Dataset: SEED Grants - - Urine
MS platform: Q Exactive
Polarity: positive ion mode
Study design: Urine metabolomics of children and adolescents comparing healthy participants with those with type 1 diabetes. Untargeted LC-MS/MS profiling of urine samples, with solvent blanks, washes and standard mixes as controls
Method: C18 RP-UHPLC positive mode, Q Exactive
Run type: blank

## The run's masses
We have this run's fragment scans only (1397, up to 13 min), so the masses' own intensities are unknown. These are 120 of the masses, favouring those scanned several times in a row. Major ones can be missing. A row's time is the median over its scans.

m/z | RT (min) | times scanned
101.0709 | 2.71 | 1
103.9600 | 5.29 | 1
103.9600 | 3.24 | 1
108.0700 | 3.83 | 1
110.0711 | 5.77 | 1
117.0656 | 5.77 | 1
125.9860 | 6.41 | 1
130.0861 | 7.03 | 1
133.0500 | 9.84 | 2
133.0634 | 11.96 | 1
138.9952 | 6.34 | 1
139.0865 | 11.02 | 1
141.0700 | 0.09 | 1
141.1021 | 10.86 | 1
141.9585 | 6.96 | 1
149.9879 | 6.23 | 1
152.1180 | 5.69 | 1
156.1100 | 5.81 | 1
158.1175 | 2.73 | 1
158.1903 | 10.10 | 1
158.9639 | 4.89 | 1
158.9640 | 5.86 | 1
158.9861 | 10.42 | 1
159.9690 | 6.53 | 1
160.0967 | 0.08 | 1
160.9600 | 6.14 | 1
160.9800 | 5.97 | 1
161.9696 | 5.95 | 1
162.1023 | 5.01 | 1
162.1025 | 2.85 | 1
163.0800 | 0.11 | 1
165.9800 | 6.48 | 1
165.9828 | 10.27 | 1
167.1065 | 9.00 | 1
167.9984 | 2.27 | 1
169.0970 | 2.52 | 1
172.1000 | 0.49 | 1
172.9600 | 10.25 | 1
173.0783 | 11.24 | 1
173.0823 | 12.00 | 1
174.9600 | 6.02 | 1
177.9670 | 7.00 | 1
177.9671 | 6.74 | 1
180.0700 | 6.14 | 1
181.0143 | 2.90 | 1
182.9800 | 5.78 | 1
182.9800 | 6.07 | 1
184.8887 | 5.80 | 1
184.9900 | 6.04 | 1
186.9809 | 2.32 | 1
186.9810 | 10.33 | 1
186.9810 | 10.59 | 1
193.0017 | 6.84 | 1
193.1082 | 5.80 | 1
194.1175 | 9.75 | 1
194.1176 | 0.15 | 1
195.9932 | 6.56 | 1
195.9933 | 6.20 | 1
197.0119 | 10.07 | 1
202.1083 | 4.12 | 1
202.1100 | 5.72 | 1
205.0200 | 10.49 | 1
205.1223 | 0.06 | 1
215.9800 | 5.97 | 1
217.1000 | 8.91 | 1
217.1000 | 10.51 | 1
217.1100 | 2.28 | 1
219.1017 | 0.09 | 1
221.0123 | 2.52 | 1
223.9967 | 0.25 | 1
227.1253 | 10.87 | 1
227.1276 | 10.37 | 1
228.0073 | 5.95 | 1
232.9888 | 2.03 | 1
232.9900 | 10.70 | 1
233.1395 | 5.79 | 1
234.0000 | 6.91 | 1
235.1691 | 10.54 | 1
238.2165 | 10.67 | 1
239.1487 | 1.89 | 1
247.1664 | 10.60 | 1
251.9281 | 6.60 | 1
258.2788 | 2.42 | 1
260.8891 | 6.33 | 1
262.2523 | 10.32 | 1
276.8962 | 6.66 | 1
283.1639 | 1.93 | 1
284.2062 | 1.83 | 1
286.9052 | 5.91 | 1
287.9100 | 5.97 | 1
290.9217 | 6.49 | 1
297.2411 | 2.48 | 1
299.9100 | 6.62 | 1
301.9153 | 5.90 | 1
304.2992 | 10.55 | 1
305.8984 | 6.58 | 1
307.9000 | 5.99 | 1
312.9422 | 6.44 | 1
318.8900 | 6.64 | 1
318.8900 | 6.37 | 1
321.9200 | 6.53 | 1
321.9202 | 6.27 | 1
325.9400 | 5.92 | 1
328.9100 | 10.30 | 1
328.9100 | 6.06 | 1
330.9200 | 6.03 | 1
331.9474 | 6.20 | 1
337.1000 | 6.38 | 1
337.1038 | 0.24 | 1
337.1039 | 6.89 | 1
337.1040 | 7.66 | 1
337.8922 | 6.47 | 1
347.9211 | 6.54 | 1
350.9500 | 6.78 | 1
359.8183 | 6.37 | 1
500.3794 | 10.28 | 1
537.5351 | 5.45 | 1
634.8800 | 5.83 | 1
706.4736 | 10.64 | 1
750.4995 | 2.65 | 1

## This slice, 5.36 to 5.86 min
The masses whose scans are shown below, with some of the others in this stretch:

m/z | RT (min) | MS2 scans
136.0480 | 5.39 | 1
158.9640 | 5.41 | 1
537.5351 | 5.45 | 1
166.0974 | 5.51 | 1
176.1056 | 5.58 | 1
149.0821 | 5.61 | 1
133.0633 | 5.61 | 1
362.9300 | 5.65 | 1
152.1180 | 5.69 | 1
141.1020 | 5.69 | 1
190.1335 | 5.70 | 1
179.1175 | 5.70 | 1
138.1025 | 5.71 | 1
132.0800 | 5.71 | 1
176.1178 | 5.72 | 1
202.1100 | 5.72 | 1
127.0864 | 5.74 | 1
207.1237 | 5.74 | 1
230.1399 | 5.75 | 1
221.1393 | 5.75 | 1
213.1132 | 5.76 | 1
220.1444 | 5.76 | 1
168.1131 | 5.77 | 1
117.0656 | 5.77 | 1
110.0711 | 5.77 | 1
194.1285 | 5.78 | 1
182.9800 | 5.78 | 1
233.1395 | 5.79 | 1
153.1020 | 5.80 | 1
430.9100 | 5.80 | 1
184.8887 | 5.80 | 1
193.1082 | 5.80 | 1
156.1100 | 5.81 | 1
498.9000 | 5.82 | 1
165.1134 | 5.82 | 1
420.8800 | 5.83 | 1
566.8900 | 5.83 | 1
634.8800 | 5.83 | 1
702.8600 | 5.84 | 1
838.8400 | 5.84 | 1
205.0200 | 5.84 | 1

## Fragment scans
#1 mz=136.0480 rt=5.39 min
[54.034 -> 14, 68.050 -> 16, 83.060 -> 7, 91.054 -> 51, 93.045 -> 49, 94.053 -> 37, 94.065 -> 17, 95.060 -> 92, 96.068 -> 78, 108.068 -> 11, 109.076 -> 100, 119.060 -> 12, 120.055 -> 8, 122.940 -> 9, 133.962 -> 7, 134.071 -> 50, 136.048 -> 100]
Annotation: Fragments with one fitting formula: 83.060 C4H7N2+, 68.050 C4H6N+, 54.034 C3H4N+.

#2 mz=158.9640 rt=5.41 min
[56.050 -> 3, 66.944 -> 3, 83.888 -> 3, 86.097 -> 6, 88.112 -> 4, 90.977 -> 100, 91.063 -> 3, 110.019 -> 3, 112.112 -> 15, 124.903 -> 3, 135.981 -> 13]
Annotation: Likely salt cluster ion. Estimated probability 0.80.

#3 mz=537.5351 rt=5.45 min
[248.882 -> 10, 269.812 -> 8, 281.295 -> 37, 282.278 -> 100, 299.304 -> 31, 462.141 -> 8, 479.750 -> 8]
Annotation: The ion is C34H69N2O2+. A better scan would help confirm this.

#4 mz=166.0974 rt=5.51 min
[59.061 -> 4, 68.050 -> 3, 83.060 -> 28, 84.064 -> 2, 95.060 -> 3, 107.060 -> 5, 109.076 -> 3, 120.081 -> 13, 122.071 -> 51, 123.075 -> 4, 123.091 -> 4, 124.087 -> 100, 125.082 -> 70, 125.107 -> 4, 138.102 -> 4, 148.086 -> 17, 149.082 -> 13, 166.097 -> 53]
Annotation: Likely formula C8H11N3O ([M+H]+, ion C8H12N3O+). Estimated probability 0.87.
Fragment ions:
  83.060 C4H7N2+
  107.060 C6H7N2+
  122.071 C6H8N3+
  124.087 C6H10N3+
  148.086 C8H10N3+
  166.097 precursor
Candidates for C8H11N3O [M+H]+, with the chance of each:
  N-[(2-methylpyrimidin-4-yl)methyl]acetamide, CC(=O)NCc1ccnc(C)n1 (0.05)
  CC(=O)Cc1cnc(C)nc1N (in silico) (0.05)
  Cc1ncc(CCC=O)c(N)n1 (in silico) (0.03)
  other (0.87)

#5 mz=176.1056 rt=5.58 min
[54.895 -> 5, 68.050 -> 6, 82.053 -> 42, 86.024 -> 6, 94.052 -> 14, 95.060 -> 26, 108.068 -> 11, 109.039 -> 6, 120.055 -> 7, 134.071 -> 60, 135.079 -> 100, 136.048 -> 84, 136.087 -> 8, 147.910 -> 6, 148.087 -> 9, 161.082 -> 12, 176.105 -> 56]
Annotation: Fragments with one fitting formula: 148.087 C8H10N3+, 134.071 C7H8N3+, 120.055 C6H6N3+, 68.050 C4H6N+.

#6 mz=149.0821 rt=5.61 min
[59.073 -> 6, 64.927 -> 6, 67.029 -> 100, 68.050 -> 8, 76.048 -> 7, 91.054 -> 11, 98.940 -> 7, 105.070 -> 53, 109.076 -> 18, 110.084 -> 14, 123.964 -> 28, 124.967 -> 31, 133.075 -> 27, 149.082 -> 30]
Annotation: The ion is C7H9N4+.

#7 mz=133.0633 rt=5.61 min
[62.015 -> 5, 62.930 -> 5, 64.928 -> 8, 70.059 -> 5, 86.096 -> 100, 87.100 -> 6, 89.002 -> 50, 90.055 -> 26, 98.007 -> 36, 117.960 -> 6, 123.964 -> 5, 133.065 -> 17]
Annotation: No annotation.

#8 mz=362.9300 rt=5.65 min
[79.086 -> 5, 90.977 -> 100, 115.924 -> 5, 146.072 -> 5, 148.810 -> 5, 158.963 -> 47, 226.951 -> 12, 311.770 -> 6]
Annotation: Likely salt cluster ion. Estimated probability 0.97.

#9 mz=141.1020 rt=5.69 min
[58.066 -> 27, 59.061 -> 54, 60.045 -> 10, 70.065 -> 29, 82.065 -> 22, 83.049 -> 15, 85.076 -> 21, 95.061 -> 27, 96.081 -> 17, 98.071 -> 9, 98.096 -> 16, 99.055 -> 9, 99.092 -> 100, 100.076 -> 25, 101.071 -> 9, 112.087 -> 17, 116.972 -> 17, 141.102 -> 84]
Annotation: Likely formula C7H12N2O ([M+H]+, ion C7H13N2O+). Estimated probability 0.77.
Fragment ions:
  58.066 C3H8N+
  59.061 C2H7N2+
  60.045 C2H6NO+
  70.065 C4H8N+
  82.065 C5H8N+
  83.049 C5H7O+
  85.076 C4H9N2+
  95.061 C5H7N2+
  96.081 C6H10N+
  98.096 C6H12N+
  99.055 C4H7N2O+
  99.092 C5H11N2+
  100.076 C5H10NO+
  101.071 C4H9N2O+
  141.102 precursor

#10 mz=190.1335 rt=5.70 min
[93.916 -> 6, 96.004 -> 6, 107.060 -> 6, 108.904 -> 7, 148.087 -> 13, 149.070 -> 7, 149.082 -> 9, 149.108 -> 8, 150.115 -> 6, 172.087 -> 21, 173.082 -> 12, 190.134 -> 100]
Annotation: Ion formula probably C11H16N3+.

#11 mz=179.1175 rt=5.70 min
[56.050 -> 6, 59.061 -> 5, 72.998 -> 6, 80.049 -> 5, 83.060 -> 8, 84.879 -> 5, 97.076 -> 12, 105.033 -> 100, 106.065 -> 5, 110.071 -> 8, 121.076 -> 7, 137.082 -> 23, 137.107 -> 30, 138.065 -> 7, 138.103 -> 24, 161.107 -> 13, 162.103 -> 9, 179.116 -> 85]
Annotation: Mass differences fit H2O to 161.107, C2H2O to 137.107. Candidate ion formulas, none certain: C10H15N2O+, score 0.90. The first would be C10H14N2O as [M+H]+. If C10H15N2O+: assigned ions: 161.107 C10H13N2+, 137.107 C8H13N2+, 121.076 C7H9N2+, 106.065 C7H8N+, 105.033 C7H5O+, 97.076 C5H9N2+, 83.060 C4H7N2+, 80.049 C5H6N+, 59.061 C2H7N2+, 56.050 C3H6N+.

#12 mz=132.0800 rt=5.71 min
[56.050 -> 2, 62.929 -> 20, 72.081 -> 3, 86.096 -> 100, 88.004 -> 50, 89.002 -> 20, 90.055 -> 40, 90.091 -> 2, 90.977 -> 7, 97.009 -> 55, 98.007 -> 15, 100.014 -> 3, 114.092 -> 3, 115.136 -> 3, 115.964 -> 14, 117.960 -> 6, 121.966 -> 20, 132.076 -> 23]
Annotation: Unassigned.

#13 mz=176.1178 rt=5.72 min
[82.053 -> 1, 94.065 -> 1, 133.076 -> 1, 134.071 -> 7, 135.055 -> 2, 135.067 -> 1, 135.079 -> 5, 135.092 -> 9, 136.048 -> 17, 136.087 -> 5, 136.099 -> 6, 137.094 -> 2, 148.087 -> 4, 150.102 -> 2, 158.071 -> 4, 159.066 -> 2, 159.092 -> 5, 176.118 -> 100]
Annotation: The ion is C10H14N3+. Estimated probability 0.98.
Fragment ions:
  94.065 C6H8N+
  133.076 C8H9N2+
  134.071 C7H8N3+
  135.079 C7H9N3+•
  135.092 C8H11N2+
  136.087 C7H10N3+
  136.099 C8H12N2+•
  148.087 C8H10N3+
  150.102 C8H12N3+
  159.092 C10H11N2+
  176.118 precursor

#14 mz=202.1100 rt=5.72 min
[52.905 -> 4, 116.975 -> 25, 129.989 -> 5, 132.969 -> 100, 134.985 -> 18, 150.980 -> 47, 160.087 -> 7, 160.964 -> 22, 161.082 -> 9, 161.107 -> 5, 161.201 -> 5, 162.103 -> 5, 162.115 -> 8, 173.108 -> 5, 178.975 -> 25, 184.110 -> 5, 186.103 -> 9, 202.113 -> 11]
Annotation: Fragments with one fitting formula: 161.107 C10H13N2+, 160.087 C9H10N3+.

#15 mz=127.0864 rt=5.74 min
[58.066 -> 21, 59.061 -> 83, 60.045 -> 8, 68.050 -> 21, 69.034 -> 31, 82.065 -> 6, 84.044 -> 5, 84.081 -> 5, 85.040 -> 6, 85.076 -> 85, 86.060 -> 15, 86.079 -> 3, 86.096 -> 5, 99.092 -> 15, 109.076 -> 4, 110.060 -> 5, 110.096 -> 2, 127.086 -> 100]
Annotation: The ion is C6H11N2O+. Estimated probability 1.00.
Fragment ions:
  58.066 C3H8N+
  59.061 C2H7N2+
  60.045 C2H6NO+
  68.050 C4H6N+
  69.034 C4H5O+
  82.065 C5H8N+
  84.044 C4H6NO+
  84.081 C5H10N+
  85.040 C3H5N2O+
  85.076 C4H9N2+
  86.060 C4H8NO+
  99.092 C5H11N2+
  109.076 C6H9N2+
  110.060 C6H8NO+
  127.086 precursor

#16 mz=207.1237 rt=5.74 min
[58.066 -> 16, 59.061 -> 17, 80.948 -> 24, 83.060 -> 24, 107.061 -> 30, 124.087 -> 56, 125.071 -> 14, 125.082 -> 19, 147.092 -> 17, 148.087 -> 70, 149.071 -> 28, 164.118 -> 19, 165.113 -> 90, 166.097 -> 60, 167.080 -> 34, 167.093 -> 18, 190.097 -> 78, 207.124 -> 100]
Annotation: The ion is C10H15N4O+. A better scan would help confirm this. Estimated probability 0.97.
Fragment ions:
  58.066 C3H8N+
  59.061 C2H7N2+
  83.060 C4H7N2+
  107.061 C6H7N2+
  124.087 C6H10N3+
  125.071 C6H9N2O+
  125.082 C5H9N4+
  147.092 C9H11N2+
  148.087 C8H10N3+
  149.071 C8H9N2O+
  164.118 C9H14N3+
  165.113 C8H13N4+
  166.097 C8H12N3O+
  167.093 C7H11N4O+
  190.097 C10H12N3O+
  207.124 precursor

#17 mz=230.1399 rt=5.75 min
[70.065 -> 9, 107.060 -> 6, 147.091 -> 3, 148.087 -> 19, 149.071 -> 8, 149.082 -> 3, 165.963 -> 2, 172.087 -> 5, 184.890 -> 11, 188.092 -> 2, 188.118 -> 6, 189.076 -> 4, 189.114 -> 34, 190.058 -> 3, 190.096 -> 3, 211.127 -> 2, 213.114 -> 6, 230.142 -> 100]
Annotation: Mass differences fit NH3 to 213.114. Fragments with one fitting formula: 148.087 C8H10N3+, 147.091 C9H11N2+, 107.060 C6H7N2+, 70.065 C4H8N+. Commonly read as 70.065 (proline immonium), though other structures fit.

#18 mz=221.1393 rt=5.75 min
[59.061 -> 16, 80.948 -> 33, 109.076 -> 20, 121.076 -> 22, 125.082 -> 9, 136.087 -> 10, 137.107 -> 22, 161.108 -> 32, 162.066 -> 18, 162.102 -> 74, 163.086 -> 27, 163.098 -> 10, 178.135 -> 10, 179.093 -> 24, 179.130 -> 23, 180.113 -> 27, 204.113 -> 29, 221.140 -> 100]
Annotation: Ion formula probably C11H17N4O+. Estimated probability 0.59.
Fragment ions:
  59.061 C2H7N2+
  109.076 C6H9N2+
  121.076 C7H9N2+
  125.082 C5H9N4+
  136.087 C7H10N3+
  137.107 C8H13N2+
  161.108 C10H13N2+
  162.066 C8H8N3O+
  162.102 C9H12N3+
  163.086 C9H11N2O+
  163.098 C8H11N4+
  178.135 C10H16N3+
  179.093 C8H11N4O+
  179.130 C9H15N4+
  180.113 C9H14N3O+
  204.113 C11H14N3O+
  221.140 precursor

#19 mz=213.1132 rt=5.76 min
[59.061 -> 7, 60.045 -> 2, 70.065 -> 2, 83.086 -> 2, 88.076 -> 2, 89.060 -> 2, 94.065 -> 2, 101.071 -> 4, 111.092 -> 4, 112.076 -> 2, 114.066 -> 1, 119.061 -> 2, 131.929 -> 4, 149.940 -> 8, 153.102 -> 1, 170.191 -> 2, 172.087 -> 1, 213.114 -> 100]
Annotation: Ion formula probably C12H13N4+. Another ion of the same compound would help confirm this.

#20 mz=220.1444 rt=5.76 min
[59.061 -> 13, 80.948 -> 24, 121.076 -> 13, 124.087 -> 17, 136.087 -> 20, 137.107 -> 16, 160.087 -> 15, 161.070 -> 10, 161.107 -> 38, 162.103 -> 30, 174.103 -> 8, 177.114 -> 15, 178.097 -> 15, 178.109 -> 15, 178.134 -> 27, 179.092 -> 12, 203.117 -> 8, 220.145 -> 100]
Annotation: Likely formula C12H17N3O ([M+H]+, ion C12H18N3O+). A better scan would help confirm this. Estimated probability 0.78.
Fragment ions:
  59.061 C2H7N2+
  121.076 C7H9N2+
  124.087 C6H10N3+
  136.087 C7H10N3+
  137.107 C8H13N2+
  160.087 C9H10N3+
  161.070 C9H9N2O+
  161.107 C10H13N2+
  162.103 C9H12N3+
  174.103 C10H12N3+
  178.097 C9H12N3O+
  178.134 C10H16N3+
  220.145 precursor

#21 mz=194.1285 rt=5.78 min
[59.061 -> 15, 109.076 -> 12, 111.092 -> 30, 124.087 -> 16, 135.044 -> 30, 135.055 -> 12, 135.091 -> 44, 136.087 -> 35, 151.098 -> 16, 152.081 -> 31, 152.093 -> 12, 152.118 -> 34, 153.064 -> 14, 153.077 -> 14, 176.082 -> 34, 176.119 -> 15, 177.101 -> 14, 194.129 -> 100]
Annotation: Ion formula probably C10H16N3O+. Estimated probability 0.52.
Fragment ions:
  59.061 C2H7N2+
  109.076 C6H9N2+
  111.092 C6H11N2+
  124.087 C6H10N3+
  135.055 C7H7N2O+
  135.091 C8H11N2+
  136.087 C7H10N3+
  152.081 C7H10N3O+
  152.118 C8H14N3+
  176.119 C10H14N3+
  194.129 precursor

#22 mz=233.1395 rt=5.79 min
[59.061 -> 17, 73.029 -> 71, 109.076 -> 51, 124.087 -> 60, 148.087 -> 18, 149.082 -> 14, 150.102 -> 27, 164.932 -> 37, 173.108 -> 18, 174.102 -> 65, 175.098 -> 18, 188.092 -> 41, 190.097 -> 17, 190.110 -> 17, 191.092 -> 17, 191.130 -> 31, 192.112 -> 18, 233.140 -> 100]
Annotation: Ion formula probably C12H17N4O+. Another ion of the same compound would help confirm this. Estimated probability 0.87.
Fragment ions:
  59.061 C2H7N2+
  109.076 C6H9N2+
  124.087 C6H10N3+
  148.087 C8H10N3+
  149.082 C7H9N4+
  150.102 C8H12N3+
  173.108 C11H13N2+
  174.102 C10H12N3+
  175.098 C9H11N4+
  190.097 C10H12N3O+
  190.110 C11H14N2O+•
  191.092 C9H11N4O+
  191.130 C10H15N4+
  192.112 C10H14N3O+
  233.140 precursor

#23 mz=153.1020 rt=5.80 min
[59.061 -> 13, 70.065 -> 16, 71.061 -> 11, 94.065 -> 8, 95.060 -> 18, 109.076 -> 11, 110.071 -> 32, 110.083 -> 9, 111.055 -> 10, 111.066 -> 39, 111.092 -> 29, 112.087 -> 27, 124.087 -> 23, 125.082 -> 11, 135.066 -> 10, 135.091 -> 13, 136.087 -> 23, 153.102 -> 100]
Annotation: Ion formula probably C8H13N2O+.

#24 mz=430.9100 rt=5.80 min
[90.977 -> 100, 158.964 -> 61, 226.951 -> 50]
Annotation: Likely salt cluster ion. Estimated probability 0.80.

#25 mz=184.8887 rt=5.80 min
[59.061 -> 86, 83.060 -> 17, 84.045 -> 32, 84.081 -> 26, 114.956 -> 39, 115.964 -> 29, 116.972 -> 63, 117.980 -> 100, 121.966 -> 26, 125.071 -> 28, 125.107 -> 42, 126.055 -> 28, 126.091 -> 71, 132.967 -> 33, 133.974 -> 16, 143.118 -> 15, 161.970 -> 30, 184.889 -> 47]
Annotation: Unassigned.

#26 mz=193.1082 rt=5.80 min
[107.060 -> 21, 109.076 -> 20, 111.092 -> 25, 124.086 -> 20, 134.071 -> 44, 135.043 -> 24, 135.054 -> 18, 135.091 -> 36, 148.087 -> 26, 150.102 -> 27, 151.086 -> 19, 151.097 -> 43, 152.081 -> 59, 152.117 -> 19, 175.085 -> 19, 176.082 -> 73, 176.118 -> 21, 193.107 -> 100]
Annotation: Ion formula probably C9H13N4O+. Estimated probability 0.82.
Fragment ions:
  107.060 C6H7N2+
  109.076 C6H9N2+
  111.092 C6H11N2+
  124.086 C6H10N3+
  134.071 C7H8N3+
  135.043 C6H5N3O+•
  135.054 C7H7N2O+
  135.091 C8H11N2+
  148.087 C8H10N3+
  150.102 C8H12N3+
  151.097 C7H11N4+
  176.082 C9H10N3O+
  193.107 precursor

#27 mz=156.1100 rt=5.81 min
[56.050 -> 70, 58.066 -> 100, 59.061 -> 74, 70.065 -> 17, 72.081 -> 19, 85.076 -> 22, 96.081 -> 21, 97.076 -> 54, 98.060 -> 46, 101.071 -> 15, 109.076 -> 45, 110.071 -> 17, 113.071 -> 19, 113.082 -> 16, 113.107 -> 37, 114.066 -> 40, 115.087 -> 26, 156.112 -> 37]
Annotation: Likely formula C7H13N3O ([M+H]+, ion C7H14N3O+). Estimated probability 0.70.
Fragment ions:
  56.050 C3H6N+
  58.066 C3H8N+
  59.061 C2H7N2+
  70.065 C4H8N+
  72.081 C4H10N+
  85.076 C4H9N2+
  96.081 C6H10N+
  97.076 C5H9N2+
  98.060 C5H8NO+
  101.071 C4H9N2O+
  109.076 C6H9N2+
  110.071 C5H8N3+
  113.071 C5H9N2O+
  113.107 C6H13N2+
  114.066 C4H8N3O+
  115.087 C5H11N2O+
  156.112 precursor

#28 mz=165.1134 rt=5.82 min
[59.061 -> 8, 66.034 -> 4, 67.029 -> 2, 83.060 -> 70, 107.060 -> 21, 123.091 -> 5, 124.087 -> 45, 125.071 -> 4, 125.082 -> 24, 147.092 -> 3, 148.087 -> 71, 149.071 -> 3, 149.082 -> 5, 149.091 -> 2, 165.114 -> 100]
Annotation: The ion is C8H13N4+. Estimated probability 1.00.
Fragment ions:
  59.061 C2H7N2+
  66.034 C4H4N+
  83.060 C4H7N2+
  107.060 C6H7N2+
  123.091 C7H11N2+
  124.087 C6H10N3+
  125.082 C5H9N4+
  148.087 C8H10N3+
  149.082 C7H9N4+
  165.114 precursor

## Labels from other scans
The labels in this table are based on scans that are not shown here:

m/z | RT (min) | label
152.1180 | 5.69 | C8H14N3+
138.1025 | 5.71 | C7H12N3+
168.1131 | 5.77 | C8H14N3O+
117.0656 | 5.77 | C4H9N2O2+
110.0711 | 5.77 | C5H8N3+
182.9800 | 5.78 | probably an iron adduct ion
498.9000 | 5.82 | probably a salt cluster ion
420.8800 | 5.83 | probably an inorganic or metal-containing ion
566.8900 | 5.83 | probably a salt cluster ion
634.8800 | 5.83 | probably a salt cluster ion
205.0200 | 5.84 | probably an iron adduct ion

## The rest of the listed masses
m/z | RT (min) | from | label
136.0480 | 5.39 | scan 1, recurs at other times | not assigned (perhaps background, or a peak's tail)
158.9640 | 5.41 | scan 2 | probably a salt cluster ion
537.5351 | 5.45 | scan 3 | probably C34H69N2O2+
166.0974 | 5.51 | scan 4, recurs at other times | probably C8H11N3O [M+H]+ (perhaps background, or a peak's tail)
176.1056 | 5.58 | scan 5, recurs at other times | not assigned (perhaps background, or a peak's tail)
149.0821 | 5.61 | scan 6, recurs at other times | probably C7H9N4+ (perhaps background, or a peak's tail)
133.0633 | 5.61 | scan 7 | not assigned
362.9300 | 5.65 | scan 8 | probably a salt cluster ion
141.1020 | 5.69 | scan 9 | probably C7H12N2O [M+H]+
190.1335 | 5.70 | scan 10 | tentatively C11H16N3+
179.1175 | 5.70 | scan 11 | not assigned
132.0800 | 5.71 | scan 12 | not assigned
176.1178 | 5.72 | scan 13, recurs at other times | C10H14N3+ (perhaps background, or a peak's tail)
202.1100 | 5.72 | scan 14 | not assigned
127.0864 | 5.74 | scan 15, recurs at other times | C6H11N2O+ (perhaps background, or a peak's tail)
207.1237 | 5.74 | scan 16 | probably C10H15N4O+
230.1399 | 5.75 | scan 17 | not assigned
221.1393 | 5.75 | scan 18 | tentatively C11H17N4O+
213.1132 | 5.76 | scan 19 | tentatively C12H13N4+
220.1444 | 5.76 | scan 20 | probably C12H17N3O [M+H]+
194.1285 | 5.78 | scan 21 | tentatively C10H16N3O+
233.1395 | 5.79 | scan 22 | tentatively C12H17N4O+
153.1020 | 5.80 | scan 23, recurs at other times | tentatively C8H13N2O+ (perhaps background, or a peak's tail)
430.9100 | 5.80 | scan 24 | probably a salt cluster ion
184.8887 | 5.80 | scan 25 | not assigned
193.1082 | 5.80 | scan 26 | tentatively C9H13N4O+
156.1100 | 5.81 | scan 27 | probably C7H13N3O [M+H]+
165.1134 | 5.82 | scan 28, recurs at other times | C8H13N4+ (perhaps background, or a peak's tail)
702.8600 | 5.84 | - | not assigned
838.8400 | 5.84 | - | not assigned